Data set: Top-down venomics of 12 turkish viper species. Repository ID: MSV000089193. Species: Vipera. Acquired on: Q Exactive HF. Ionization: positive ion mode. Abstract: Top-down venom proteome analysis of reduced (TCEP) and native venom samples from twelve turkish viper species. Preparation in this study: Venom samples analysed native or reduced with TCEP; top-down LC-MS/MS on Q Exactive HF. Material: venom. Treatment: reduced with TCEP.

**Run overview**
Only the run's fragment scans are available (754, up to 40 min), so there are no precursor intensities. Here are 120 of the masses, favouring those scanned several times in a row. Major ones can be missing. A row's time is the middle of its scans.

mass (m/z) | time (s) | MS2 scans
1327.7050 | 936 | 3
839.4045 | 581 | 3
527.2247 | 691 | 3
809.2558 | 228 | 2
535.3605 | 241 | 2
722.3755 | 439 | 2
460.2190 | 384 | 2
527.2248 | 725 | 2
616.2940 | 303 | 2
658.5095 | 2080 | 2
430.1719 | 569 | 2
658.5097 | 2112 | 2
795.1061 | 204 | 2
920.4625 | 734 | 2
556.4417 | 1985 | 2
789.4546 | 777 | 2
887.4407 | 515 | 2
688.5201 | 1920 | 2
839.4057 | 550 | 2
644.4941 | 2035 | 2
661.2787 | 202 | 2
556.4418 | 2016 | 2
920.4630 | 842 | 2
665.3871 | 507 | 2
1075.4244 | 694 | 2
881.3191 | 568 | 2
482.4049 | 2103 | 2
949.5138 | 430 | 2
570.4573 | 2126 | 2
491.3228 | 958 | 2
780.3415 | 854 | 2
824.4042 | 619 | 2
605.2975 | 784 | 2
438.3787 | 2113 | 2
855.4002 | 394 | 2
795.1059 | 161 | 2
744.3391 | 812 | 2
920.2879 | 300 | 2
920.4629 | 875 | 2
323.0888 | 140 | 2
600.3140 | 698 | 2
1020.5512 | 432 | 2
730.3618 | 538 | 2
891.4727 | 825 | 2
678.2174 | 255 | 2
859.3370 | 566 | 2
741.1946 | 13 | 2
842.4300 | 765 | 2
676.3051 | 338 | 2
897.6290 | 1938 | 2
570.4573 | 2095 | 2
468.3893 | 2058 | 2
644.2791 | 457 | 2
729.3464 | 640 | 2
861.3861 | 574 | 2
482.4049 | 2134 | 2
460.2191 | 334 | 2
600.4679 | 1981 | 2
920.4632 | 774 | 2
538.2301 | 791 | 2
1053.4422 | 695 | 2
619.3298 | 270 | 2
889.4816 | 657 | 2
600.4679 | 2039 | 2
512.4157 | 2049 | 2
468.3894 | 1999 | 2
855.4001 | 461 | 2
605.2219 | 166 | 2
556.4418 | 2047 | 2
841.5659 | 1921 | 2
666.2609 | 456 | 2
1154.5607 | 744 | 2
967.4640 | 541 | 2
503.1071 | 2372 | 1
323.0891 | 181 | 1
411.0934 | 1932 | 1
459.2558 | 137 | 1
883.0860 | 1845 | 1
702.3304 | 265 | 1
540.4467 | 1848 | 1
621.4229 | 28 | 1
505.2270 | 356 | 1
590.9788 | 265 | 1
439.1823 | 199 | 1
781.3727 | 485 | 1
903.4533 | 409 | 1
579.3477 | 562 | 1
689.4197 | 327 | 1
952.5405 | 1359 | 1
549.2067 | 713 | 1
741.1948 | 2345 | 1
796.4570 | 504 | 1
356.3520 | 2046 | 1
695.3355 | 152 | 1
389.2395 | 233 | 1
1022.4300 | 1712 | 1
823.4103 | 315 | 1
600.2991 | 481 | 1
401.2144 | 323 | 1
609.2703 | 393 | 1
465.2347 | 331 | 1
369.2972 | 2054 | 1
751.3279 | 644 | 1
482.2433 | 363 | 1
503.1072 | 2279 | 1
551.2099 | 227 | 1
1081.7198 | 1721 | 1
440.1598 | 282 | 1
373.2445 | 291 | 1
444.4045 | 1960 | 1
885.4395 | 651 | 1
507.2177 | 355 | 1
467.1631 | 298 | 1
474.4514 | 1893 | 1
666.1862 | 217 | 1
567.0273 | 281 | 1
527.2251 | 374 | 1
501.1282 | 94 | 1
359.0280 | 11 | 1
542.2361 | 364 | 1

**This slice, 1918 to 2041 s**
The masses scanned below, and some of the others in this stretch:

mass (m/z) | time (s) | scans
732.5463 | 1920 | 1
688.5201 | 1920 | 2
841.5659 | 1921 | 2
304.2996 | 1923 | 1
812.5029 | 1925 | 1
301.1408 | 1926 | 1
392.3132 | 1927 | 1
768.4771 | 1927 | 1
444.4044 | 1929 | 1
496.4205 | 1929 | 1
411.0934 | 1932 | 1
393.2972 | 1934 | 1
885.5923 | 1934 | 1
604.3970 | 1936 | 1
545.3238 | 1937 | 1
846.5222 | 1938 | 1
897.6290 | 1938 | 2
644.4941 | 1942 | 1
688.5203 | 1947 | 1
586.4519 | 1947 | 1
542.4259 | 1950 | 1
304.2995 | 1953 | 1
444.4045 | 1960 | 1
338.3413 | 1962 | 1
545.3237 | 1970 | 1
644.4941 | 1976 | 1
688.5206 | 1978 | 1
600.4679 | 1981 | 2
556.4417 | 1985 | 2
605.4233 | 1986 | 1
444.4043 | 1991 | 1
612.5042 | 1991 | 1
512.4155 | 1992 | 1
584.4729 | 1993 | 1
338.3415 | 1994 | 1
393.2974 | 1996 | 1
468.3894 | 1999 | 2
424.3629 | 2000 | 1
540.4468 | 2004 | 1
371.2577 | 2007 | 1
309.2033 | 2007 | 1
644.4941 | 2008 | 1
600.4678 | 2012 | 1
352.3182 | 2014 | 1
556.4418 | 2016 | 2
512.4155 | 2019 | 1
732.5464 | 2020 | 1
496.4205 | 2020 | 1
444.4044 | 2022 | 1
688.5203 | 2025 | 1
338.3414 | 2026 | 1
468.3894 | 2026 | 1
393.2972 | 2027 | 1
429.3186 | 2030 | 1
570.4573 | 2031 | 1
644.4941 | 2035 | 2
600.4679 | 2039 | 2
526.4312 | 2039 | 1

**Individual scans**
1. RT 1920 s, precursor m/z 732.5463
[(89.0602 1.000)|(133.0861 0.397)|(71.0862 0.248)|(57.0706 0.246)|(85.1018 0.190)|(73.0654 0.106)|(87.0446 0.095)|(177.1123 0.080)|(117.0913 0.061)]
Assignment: Ion C36H78NO13+, likely [M+NH4]+ of C36H74O13; structure open. Likely class: Organooxygen compounds.
Peaks:
m/z 177.1123 C8H17O4+
m/z 133.0861 C6H13O3+
m/z 117.0913 C6H13O2+
m/z 89.0602 C4H9O2+
m/z 87.0446 C4H7O2+
m/z 85.1018 C6H13+
m/z 73.0654 C4H9O+
m/z 71.0862 C5H11+
m/z 57.0706 C4H9+

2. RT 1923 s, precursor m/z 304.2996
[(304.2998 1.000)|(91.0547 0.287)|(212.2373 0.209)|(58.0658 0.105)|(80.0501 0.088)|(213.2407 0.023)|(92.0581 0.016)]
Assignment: [M]+ of C21H38N: Benzododecinium, CCCCCCCCCCCC[N+](C)(C)Cc1ccccc1, or an isomer much like it. Likely class: Benzene and substituted derivatives.
Peaks:
m/z 304.2998 precursor
m/z 212.2373 C14H30N+ loss of C7H8
m/z 91.0547 C7H7+
m/z 80.0501 C5H6N+
m/z 58.0658 C3H8N+

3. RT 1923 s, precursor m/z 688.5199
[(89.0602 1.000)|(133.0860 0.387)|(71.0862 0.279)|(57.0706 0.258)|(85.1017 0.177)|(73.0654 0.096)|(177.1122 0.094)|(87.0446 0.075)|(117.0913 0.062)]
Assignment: Ion C34H74NO12+, likely [M+NH4]+ of C34H70O12; structure open. Likely class: Organooxygen compounds.
Structure candidates for C34H70O12 [M+NH4]+, most likely first:
0.52 CCCCCCCCCCCCOCCOCCOCCOCCOCCOCCOCCOCCOCCOCCOCCO
0.48 not listed
Peaks:
m/z 177.1122 C8H17O4+
m/z 133.0860 C6H13O3+
m/z 117.0913 C6H13O2+
m/z 89.0602 C4H9O2+
m/z 87.0446 C4H7O2+
m/z 85.1017 C6H13+
m/z 73.0654 C4H9O+
m/z 71.0862 C5H11+
m/z 57.0706 C4H9+

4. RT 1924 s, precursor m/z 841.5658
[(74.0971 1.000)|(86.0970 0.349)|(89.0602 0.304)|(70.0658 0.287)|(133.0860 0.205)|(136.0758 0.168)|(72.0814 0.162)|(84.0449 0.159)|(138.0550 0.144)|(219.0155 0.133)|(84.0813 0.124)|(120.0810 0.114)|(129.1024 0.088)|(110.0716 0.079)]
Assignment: Fragments with one fitting formula: 138.0550 C7H8NO2+, 136.0758 C8H10NO+, 133.0860 C6H13O3+, 120.0810 C8H10N+, 110.0716 C5H8N3+, 89.0602 C4H9O2+, 86.0970 C5H12N+. Commonly read as 136.0758 (tyrosine immonium), 133.0860 (polyethylene glycol unit), 89.0602 (polyethylene glycol unit), though other structures fit.

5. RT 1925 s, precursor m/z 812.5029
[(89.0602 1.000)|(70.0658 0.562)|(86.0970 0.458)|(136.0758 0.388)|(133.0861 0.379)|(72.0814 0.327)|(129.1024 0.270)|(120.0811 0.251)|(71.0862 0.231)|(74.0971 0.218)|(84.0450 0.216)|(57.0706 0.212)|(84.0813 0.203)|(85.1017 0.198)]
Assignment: Fragments with one fitting formula: 136.0758 C8H10NO+, 133.0861 C6H13O3+, 120.0811 C8H10N+, 89.0602 C4H9O2+. Commonly read as 136.0758 (tyrosine immonium), 133.0861 (polyethylene glycol unit), 120.0811 (phenylalanine immonium), though other structures fit.

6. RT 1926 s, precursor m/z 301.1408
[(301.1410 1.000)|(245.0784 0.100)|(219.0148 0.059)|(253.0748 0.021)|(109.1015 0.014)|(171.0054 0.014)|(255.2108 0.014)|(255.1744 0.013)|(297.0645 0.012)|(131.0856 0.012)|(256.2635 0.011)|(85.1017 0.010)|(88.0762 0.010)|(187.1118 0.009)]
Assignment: Tentatively Dibutyl phthalate, CCCCOC(=O)c1ccccc1C(=O)OCCCC or a related isomer (C16H22O4, [M+Na]+).
Peaks:
m/z 301.1410 precursor
m/z 245.0784 C12H14NaO4+ loss of C4H8
m/z 187.1118 C13H15O+
m/z 131.0856 C10H11+
m/z 109.1015 C8H13+
m/z 85.1017 C6H13+

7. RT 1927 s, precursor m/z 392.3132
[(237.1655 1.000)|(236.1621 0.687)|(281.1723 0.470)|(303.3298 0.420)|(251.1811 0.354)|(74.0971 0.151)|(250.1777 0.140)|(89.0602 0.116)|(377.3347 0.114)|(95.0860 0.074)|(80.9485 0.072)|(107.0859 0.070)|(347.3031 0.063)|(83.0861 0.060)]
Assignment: Fragments with one fitting formula: 107.0859 C8H11+, 95.0860 C7H11+, 89.0602 C4H9O2+.

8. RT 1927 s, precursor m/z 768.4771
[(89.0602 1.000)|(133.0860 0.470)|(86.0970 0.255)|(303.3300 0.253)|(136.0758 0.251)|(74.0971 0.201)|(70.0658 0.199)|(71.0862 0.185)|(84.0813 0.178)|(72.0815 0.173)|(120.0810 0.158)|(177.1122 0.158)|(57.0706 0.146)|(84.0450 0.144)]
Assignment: Fragments with one fitting formula: 136.0758 C8H10NO+, 133.0860 C6H13O3+, 120.0810 C8H10N+, 89.0602 C4H9O2+. Commonly read as 136.0758 (tyrosine immonium), 133.0860 (polyethylene glycol unit), 120.0810 (phenylalanine immonium), though other structures fit.

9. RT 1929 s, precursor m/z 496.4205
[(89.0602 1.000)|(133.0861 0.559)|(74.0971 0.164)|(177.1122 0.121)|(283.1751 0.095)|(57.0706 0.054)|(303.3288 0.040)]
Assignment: Ion C26H58NO7+, likely [M+NH4]+ of C26H54O7; structure open. Likely class: Organooxygen compounds.
Peaks:
m/z 283.1751 C12H27O7+
m/z 57.0706 C4H9+

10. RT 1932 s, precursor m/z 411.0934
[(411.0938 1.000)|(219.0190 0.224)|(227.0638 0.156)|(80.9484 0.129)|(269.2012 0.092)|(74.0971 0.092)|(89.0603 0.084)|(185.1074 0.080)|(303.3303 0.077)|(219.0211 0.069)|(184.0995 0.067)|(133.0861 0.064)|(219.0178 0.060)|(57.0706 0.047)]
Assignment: Fragments with one fitting formula: 133.0861 C6H13O3+. Commonly read as 133.0861 (polyethylene glycol unit), though other structures fit.

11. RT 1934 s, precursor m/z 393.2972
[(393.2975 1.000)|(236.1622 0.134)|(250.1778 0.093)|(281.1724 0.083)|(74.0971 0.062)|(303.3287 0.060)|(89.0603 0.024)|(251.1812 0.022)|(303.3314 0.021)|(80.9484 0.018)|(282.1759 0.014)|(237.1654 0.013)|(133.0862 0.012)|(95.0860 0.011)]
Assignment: Ion formula probably C22H42NaO4+. The call may need more than this one scan.

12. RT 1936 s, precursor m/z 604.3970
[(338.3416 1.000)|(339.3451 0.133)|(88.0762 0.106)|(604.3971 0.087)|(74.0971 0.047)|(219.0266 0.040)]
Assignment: Formula only (level 4): C31H58NO8P, [M+H]+.
Peaks:
m/z 604.3971 precursor
m/z 338.3416 C22H44NO+
m/z 219.0266 C4H12O8P+
m/z 88.0762 C4H10NO+
m/z 74.0971 C4H12N+

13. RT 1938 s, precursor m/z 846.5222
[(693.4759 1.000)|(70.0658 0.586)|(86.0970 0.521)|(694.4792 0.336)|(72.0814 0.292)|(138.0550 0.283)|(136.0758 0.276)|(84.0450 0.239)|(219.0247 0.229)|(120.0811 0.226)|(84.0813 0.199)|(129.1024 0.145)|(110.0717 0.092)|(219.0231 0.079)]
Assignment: Fragments with one fitting formula: 138.0550 C7H8NO2+, 136.0758 C8H10NO+, 120.0811 C8H10N+, 110.0717 C5H8N3+. Commonly read as 136.0758 (tyrosine immonium), 120.0811 (phenylalanine immonium), though other structures fit.

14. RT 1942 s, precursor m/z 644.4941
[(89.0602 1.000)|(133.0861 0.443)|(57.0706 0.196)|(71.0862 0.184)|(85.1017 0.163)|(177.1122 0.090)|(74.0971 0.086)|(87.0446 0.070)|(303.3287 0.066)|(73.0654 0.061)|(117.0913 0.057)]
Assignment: Tentatively CCCCCCCCCCCCOCCOCCOCCOCCOCCOCCOCCOCCOCCOCCO or a related isomer (C32H66O11, [M+NH4]+). Likely class: Organooxygen compounds.
Structure candidates for C32H66O11 [M+NH4]+, most likely first:
0.34 CCCCCCCCCCCCOCCOCCOCCOCCOCCOCCOCCOCCOCCOCCO
0.66 not listed
Peaks:
m/z 177.1122 C8H17O4+
m/z 133.0861 C6H13O3+
m/z 117.0913 C6H13O2+
m/z 89.0602 C4H9O2+
m/z 87.0446 C4H7O2+
m/z 85.1017 C6H13+
m/z 73.0654 C4H9O+
m/z 71.0862 C5H11+
m/z 57.0706 C4H9+

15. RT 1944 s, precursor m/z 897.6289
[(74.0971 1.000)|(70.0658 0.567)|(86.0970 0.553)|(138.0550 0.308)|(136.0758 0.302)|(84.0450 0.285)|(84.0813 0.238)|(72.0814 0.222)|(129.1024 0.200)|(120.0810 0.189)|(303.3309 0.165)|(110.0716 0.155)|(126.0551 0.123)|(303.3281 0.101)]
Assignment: Fragments with one fitting formula: 138.0550 C7H8NO2+, 136.0758 C8H10NO+, 126.0551 C6H8NO2+, 120.0810 C8H10N+, 110.0716 C5H8N3+, 86.0970 C5H12N+. Commonly read as 136.0758 (tyrosine immonium), 120.0810 (phenylalanine immonium), 110.0716 (histidine immonium), though other structures fit.

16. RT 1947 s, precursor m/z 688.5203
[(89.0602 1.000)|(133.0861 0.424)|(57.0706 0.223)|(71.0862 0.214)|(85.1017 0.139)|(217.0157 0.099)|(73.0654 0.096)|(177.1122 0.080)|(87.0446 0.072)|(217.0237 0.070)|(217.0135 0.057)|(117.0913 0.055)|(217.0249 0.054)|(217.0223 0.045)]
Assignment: Ion C34H74NO12+, likely [M+NH4]+ of C34H70O12; structure open. Likely class: Organooxygen compounds.
Structure candidates for C34H70O12 [M+NH4]+, most likely first:
0.50 CCCCCCCCCCCCOCCOCCOCCOCCOCCOCCOCCOCCOCCOCCOCCO
0.50 not listed
Peaks:
m/z 177.1122 C8H17O4+
m/z 133.0861 C6H13O3+
m/z 117.0913 C6H13O2+
m/z 89.0602 C4H9O2+
m/z 87.0446 C4H7O2+
m/z 85.1017 C6H13+
m/z 73.0654 C4H9O+
m/z 71.0862 C5H11+
m/z 57.0706 C4H9+

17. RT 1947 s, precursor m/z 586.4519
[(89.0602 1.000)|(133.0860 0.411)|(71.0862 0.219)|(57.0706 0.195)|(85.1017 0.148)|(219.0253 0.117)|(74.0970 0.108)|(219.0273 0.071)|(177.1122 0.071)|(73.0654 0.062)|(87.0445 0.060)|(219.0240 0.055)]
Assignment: Tentatively CCCCCCCCCCCOCCOCCOCCOCCOCCOCCOCCOCCOCCO or a related isomer (C29H60O10, [M+NH4]+). Likely class: Organooxygen compounds.
Peaks:
m/z 177.1122 C8H17O4+
m/z 133.0860 C6H13O3+
m/z 89.0602 C4H9O2+
m/z 87.0445 C4H7O2+
m/z 85.1017 C6H13+
m/z 73.0654 C4H9O+
m/z 71.0862 C5H11+
m/z 57.0706 C4H9+

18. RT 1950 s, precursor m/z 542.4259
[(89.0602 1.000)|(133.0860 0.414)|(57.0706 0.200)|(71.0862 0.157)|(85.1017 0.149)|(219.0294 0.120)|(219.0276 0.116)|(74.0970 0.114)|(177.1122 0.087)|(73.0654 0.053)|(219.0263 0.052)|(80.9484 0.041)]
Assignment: Tentatively CCCCCCCCCCCOCCOCCOCCOCCOCCOCCOCCOCCO or a related isomer (C27H56O9, [M+NH4]+). Likely class: Organooxygen compounds.
Peaks:
m/z 177.1122 C8H17O4+
m/z 133.0860 C6H13O3+
m/z 89.0602 C4H9O2+
m/z 85.1017 C6H13+
m/z 73.0654 C4H9O+
m/z 71.0862 C5H11+
m/z 57.0706 C4H9+

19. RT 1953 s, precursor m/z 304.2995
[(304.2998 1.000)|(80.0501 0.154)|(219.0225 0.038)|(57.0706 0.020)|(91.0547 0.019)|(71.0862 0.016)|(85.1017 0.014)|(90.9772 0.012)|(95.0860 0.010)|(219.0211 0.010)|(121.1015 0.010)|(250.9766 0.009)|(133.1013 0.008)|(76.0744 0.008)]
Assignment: Tentatively Cetylpyridinium, CCCCCCCCCCCCCCCC[n+]1ccccc1 or a related isomer (C21H38N, [M]+). Likely class: Pyridines and derivatives.
Peaks:
m/z 304.2998 precursor
m/z 133.1013 C10H13+
m/z 121.1015 C9H13+
m/z 95.0860 C7H11+
m/z 91.0547 C7H7+
m/z 85.1017 C6H13+
m/z 80.0501 C5H6N+
m/z 71.0862 C5H11+
m/z 57.0706 C4H9+

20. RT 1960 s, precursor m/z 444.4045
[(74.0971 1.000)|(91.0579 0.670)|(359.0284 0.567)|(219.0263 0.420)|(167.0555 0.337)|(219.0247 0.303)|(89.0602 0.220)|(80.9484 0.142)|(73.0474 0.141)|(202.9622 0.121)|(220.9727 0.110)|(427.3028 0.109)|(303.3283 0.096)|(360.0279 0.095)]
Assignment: Fragments with one fitting formula: 89.0602 C4H9O2+. Commonly read as 89.0602 (polyethylene glycol unit), though other structures fit.

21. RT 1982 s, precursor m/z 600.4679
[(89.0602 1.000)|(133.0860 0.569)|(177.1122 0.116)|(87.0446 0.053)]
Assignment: [M+NH4]+ of C30H62O10: Polidocanol, CCCCCCCCCCCCOCCOCCOCCOCCOCCOCCOCCOCCOCCO, or an isomer much like it. Likely class: Organooxygen compounds.
Structure candidates for C30H62O10 [M+NH4]+, most likely first:
0.44 Polidocanol, CCCCCCCCCCCCOCCOCCOCCOCCOCCOCCOCCOCCOCCO
0.56 not listed
Peaks:
m/z 177.1122 C8H17O4+
m/z 133.0860 C6H13O3+
m/z 89.0602 C4H9O2+
m/z 87.0446 C4H7O2+

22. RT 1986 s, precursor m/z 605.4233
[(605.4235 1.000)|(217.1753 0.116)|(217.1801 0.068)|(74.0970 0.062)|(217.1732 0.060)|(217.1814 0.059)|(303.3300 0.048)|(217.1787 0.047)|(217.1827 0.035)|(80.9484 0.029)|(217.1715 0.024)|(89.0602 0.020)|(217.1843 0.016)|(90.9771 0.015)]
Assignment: Comes out with scan 21, and together they fit one molecule, C30H62O10, as [M+NH4]+ there and [M+Na]+ here. That would make the ion C30H62NaO10+.

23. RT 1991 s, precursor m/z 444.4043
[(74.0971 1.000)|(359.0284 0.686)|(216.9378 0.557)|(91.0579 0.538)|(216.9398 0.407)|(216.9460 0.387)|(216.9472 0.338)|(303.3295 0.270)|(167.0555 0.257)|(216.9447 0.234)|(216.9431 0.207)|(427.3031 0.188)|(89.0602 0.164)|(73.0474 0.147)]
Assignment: Fragments with one fitting formula: 89.0602 C4H9O2+. Commonly read as 89.0602 (polyethylene glycol unit), though other structures fit.

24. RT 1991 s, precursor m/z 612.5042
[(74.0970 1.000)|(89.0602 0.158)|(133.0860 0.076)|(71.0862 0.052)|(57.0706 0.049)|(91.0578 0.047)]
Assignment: Ion formula probably C32H70NO9+. Likely class: Organooxygen compounds.
Peaks:
m/z 71.0862 C5H11+
m/z 57.0706 C4H9+

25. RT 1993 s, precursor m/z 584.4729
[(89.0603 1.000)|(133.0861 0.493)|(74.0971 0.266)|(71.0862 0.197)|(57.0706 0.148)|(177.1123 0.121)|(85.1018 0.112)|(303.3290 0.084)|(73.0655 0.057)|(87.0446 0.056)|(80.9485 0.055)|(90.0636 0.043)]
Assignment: The ion is C30H66NO9+. Likely class: Organooxygen compounds.
Peaks:
m/z 177.1123 C8H17O4+
m/z 133.0861 C6H13O3+
m/z 89.0603 C4H9O2+
m/z 87.0446 C4H7O2+
m/z 85.1018 C6H13+
m/z 73.0655 C4H9O+
m/z 71.0862 C5H11+
m/z 57.0706 C4H9+

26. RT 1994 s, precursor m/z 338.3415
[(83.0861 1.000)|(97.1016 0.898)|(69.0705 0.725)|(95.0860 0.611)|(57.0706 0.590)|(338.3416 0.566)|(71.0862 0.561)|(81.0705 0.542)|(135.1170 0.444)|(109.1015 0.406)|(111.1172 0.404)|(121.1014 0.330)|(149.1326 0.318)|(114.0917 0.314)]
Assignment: Ion C22H44NO+, likely [M+H]+ of C22H43NO; structure open. Likely class: Fatty Acyls.
Peaks:
m/z 338.3416 precursor
m/z 149.1326 C11H17+
m/z 135.1170 C10H15+
m/z 121.1014 C9H13+
m/z 114.0917 C6H12NO+
m/z 111.1172 C8H15+
m/z 109.1015 C8H13+
m/z 97.1016 C7H13+
m/z 95.0860 C7H11+
m/z 83.0861 C6H11+
m/z 81.0705 C6H9+
m/z 71.0862 C5H11+
m/z 69.0705 C5H9+
m/z 57.0706 C4H9+

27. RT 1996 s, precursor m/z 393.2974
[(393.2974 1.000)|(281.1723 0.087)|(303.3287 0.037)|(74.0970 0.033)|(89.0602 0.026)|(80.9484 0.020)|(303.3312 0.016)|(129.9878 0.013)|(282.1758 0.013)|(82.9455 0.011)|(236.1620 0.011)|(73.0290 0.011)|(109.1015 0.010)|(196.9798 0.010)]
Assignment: Ion C22H42NaO4+, likely [M+Na]+ of C22H42O4; structure open.

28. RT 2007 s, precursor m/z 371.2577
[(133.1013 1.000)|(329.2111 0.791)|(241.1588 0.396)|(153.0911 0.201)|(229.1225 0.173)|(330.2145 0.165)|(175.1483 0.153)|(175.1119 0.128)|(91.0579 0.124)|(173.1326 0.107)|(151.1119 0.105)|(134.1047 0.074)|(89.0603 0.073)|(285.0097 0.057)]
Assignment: The ion is C24H35O3+.
Peaks:
m/z 329.2111 C21H29O3+ loss of C3H6
m/z 241.1588 C17H21O+
m/z 229.1225 C15H17O2+
m/z 175.1483 C13H19+
m/z 175.1119 C12H15O+
m/z 173.1326 C13H17+
m/z 153.0911 C9H13O2+
m/z 151.1119 C10H15O+
m/z 133.1013 C10H13+

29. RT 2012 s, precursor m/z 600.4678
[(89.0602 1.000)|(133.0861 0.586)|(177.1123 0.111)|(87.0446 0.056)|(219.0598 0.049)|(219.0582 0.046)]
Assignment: [M+NH4]+ of C30H62O10: Polidocanol, CCCCCCCCCCCCOCCOCCOCCOCCOCCOCCOCCOCCOCCO, or an isomer much like it. Likely class: Organooxygen compounds.
Structure candidates for C30H62O10 [M+NH4]+, most likely first:
0.43 Polidocanol, CCCCCCCCCCCCOCCOCCOCCOCCOCCOCCOCCOCCOCCO
0.57 not listed
Peaks:
m/z 177.1123 C8H17O4+
m/z 133.0861 C6H13O3+
m/z 89.0602 C4H9O2+
m/z 87.0446 C4H7O2+

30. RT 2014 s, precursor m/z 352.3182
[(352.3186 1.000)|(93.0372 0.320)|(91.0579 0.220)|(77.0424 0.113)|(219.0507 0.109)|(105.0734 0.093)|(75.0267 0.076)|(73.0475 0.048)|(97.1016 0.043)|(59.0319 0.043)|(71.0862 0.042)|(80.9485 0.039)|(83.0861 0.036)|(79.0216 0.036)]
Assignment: The ion is C20H43NNaO2+. This ion alone may not settle the call.

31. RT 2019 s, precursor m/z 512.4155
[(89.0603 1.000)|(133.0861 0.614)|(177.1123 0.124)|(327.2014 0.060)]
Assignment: Ion C26H58NO8+, likely [M+NH4]+ of C26H54O8; structure open. Likely class: Organooxygen compounds.
Structure candidates for C26H54O8 [M+NH4]+, most likely first:
0.25 Dodecylheptaglycol, CCCCCCCCCCCCOCCOCCOCCOCCOCCOCCOCCO
0.04 CCCCCCCCCCC(C)OCCOCCOCCOCCOCCOCCOCCO (in silico)
0.71 not listed
Peaks:
m/z 327.2014 C14H31O8+
m/z 177.1123 C8H17O4+
m/z 133.0861 C6H13O3+
m/z 89.0603 C4H9O2+

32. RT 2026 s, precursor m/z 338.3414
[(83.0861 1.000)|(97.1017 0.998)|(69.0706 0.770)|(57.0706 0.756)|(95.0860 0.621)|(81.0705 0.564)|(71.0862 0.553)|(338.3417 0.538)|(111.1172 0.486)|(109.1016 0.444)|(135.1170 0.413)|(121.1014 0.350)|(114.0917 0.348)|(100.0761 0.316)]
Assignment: Ion C22H44NO+, likely [M+H]+ of C22H43NO; structure open. Likely class: Fatty Acyls.
Peaks:
m/z 338.3417 precursor
m/z 135.1170 C10H15+
m/z 121.1014 C9H13+
m/z 114.0917 C6H12NO+
m/z 111.1172 C8H15+
m/z 109.1016 C8H13+
m/z 100.0761 C5H10NO+
m/z 97.1017 C7H13+
m/z 95.0860 C7H11+
m/z 83.0861 C6H11+
m/z 81.0705 C6H9+
m/z 71.0862 C5H11+
m/z 69.0706 C5H9+
m/z 57.0706 C4H9+

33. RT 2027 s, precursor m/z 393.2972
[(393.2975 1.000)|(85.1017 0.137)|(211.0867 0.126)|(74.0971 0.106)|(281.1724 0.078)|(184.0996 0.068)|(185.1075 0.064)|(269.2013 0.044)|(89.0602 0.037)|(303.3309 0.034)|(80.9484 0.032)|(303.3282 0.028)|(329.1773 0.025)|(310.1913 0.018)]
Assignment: The ion is C22H42NaO4+. A better scan would help confirm this.

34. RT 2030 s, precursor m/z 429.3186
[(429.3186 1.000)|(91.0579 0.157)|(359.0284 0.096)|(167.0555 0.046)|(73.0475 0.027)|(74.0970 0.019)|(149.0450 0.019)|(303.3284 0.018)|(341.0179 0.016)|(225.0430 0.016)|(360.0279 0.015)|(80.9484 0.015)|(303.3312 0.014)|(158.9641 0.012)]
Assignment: Reads as siloxane background ion.

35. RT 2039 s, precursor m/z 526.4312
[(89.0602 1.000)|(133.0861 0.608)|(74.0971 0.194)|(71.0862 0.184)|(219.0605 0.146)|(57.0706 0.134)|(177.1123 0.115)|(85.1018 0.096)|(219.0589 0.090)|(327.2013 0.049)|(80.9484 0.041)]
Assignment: Tentatively CCCCCCCCCCCCCOCCOCCOCCOCCOCCOCCOCCO or a related isomer (C27H56O8, [M+NH4]+). Likely class: Organooxygen compounds.
Structure candidates for C27H56O8 [M+NH4]+, most likely first:
0.39 CCCCCCCCCCCCCOCCOCCOCCOCCOCCOCCOCCO
0.04 CC(C)CCCCCCCCCCOCCOCCOCCOCCOCCOCCOCCO
0.57 not listed
Peaks:
m/z 327.2013 C14H31O8+
m/z 85.1018 C6H13+
m/z 71.0862 C5H11+
m/z 57.0706 C4H9+

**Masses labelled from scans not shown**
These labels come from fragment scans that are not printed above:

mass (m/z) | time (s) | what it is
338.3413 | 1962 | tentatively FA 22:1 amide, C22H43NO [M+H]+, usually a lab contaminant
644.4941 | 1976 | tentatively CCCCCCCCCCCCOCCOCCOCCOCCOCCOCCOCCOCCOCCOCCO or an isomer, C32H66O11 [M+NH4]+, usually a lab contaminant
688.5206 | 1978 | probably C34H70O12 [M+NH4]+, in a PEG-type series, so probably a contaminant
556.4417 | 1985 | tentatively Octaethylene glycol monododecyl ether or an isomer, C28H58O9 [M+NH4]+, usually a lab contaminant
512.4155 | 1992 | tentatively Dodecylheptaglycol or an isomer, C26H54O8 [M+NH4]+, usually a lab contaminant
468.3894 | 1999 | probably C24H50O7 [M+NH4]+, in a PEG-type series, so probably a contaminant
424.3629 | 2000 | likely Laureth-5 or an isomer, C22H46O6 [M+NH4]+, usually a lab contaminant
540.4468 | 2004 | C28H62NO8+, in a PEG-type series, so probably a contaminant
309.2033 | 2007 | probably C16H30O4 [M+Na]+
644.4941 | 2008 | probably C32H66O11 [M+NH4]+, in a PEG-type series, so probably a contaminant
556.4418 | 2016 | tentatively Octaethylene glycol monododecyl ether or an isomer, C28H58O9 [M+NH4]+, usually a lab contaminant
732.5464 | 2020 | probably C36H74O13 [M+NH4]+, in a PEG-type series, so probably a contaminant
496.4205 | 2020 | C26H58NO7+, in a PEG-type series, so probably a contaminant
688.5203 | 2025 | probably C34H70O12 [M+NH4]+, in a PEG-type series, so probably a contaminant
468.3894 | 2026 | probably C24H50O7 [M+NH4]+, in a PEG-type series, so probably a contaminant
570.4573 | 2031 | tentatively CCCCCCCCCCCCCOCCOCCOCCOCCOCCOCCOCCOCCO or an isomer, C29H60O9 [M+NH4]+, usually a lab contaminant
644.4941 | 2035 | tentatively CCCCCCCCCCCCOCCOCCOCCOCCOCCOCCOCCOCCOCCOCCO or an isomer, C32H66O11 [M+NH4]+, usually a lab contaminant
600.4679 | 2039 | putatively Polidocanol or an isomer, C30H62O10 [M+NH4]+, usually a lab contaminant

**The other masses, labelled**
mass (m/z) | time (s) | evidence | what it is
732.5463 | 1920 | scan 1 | probably C36H74O13 [M+NH4]+, in a PEG-type series, so probably a contaminant
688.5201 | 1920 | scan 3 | probably C34H70O12 [M+NH4]+, in a PEG-type series, so probably a contaminant
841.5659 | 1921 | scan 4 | not assigned
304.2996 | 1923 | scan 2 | Benzododecinium or an isomer, C21H38N [M]+, usually a lab contaminant
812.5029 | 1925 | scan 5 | not assigned
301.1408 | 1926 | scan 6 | tentatively Dibutyl phthalate or an isomer, C16H22O4 [M+Na]+, usually a lab contaminant
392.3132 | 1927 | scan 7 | not assigned
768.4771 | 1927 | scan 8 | not assigned
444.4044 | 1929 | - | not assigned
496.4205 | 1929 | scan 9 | probably C26H54O7 [M+NH4]+, in a PEG-type series, so probably a contaminant
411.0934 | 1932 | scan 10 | not assigned
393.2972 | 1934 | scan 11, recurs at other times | tentatively C22H42NaO4+ (perhaps background, or a peak's tail)
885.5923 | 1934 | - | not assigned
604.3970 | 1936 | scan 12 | probably C31H58NO8P [M+H]+
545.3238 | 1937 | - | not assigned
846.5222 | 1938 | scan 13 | not assigned
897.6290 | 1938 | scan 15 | not assigned
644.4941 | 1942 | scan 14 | tentatively CCCCCCCCCCCCOCCOCCOCCOCCOCCOCCOCCOCCOCCOCCO or an isomer, C32H66O11 [M+NH4]+, usually a lab contaminant
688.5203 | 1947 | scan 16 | probably C34H70O12 [M+NH4]+, in a PEG-type series, so probably a contaminant
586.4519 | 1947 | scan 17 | tentatively CCCCCCCCCCCOCCOCCOCCOCCOCCOCCOCCOCCOCCO or an isomer, C29H60O10 [M+NH4]+, usually a lab contaminant
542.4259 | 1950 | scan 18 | tentatively CCCCCCCCCCCOCCOCCOCCOCCOCCOCCOCCOCCO or an isomer, C27H56O9 [M+NH4]+, usually a lab contaminant
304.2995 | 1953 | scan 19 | tentatively Cetylpyridinium or an isomer, C21H38N [M]+, usually a lab contaminant
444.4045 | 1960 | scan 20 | not assigned
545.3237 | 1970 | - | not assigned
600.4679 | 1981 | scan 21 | Polidocanol or an isomer, C30H62O10 [M+NH4]+, usually a lab contaminant
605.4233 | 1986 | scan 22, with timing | probably [M+Na]+ of the molecule that gives 600.4679 (Polidocanol or an isomer), usually a lab contaminant
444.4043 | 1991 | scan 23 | not assigned
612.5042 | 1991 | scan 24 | tentatively C32H70NO9+
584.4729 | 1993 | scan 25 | C30H66NO9+, in a PEG-type series, so probably a contaminant
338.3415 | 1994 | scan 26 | probably C22H43NO [M+H]+
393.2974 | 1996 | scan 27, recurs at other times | probably C22H42O4 [M+Na]+ (perhaps background, or a peak's tail)
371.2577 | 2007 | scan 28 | C24H35O3+
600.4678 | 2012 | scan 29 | Polidocanol or an isomer, C30H62O10 [M+NH4]+, usually a lab contaminant
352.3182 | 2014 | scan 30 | probably C20H43NNaO2+
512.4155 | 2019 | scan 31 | probably C26H54O8 [M+NH4]+, in a PEG-type series, so probably a contaminant
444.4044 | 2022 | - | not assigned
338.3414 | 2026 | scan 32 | probably C22H43NO [M+H]+
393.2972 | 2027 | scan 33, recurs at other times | probably C22H42NaO4+ (perhaps background, or a peak's tail)
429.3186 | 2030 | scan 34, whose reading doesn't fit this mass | not assigned
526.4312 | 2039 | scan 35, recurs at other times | tentatively CCCCCCCCCCCCCOCCOCCOCCOCCOCCOCCOCCO or an isomer, C27H56O8 [M+NH4]+, usually a lab contaminant (perhaps background, or a peak's tail)

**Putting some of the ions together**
- At 1981 s, 2 masses probably come from one molecule, Polidocanol or an isomer (C30H62O10), usually a lab contaminant: 600.4679 [M+NH4]+ and 605.4233 [M+Na]+.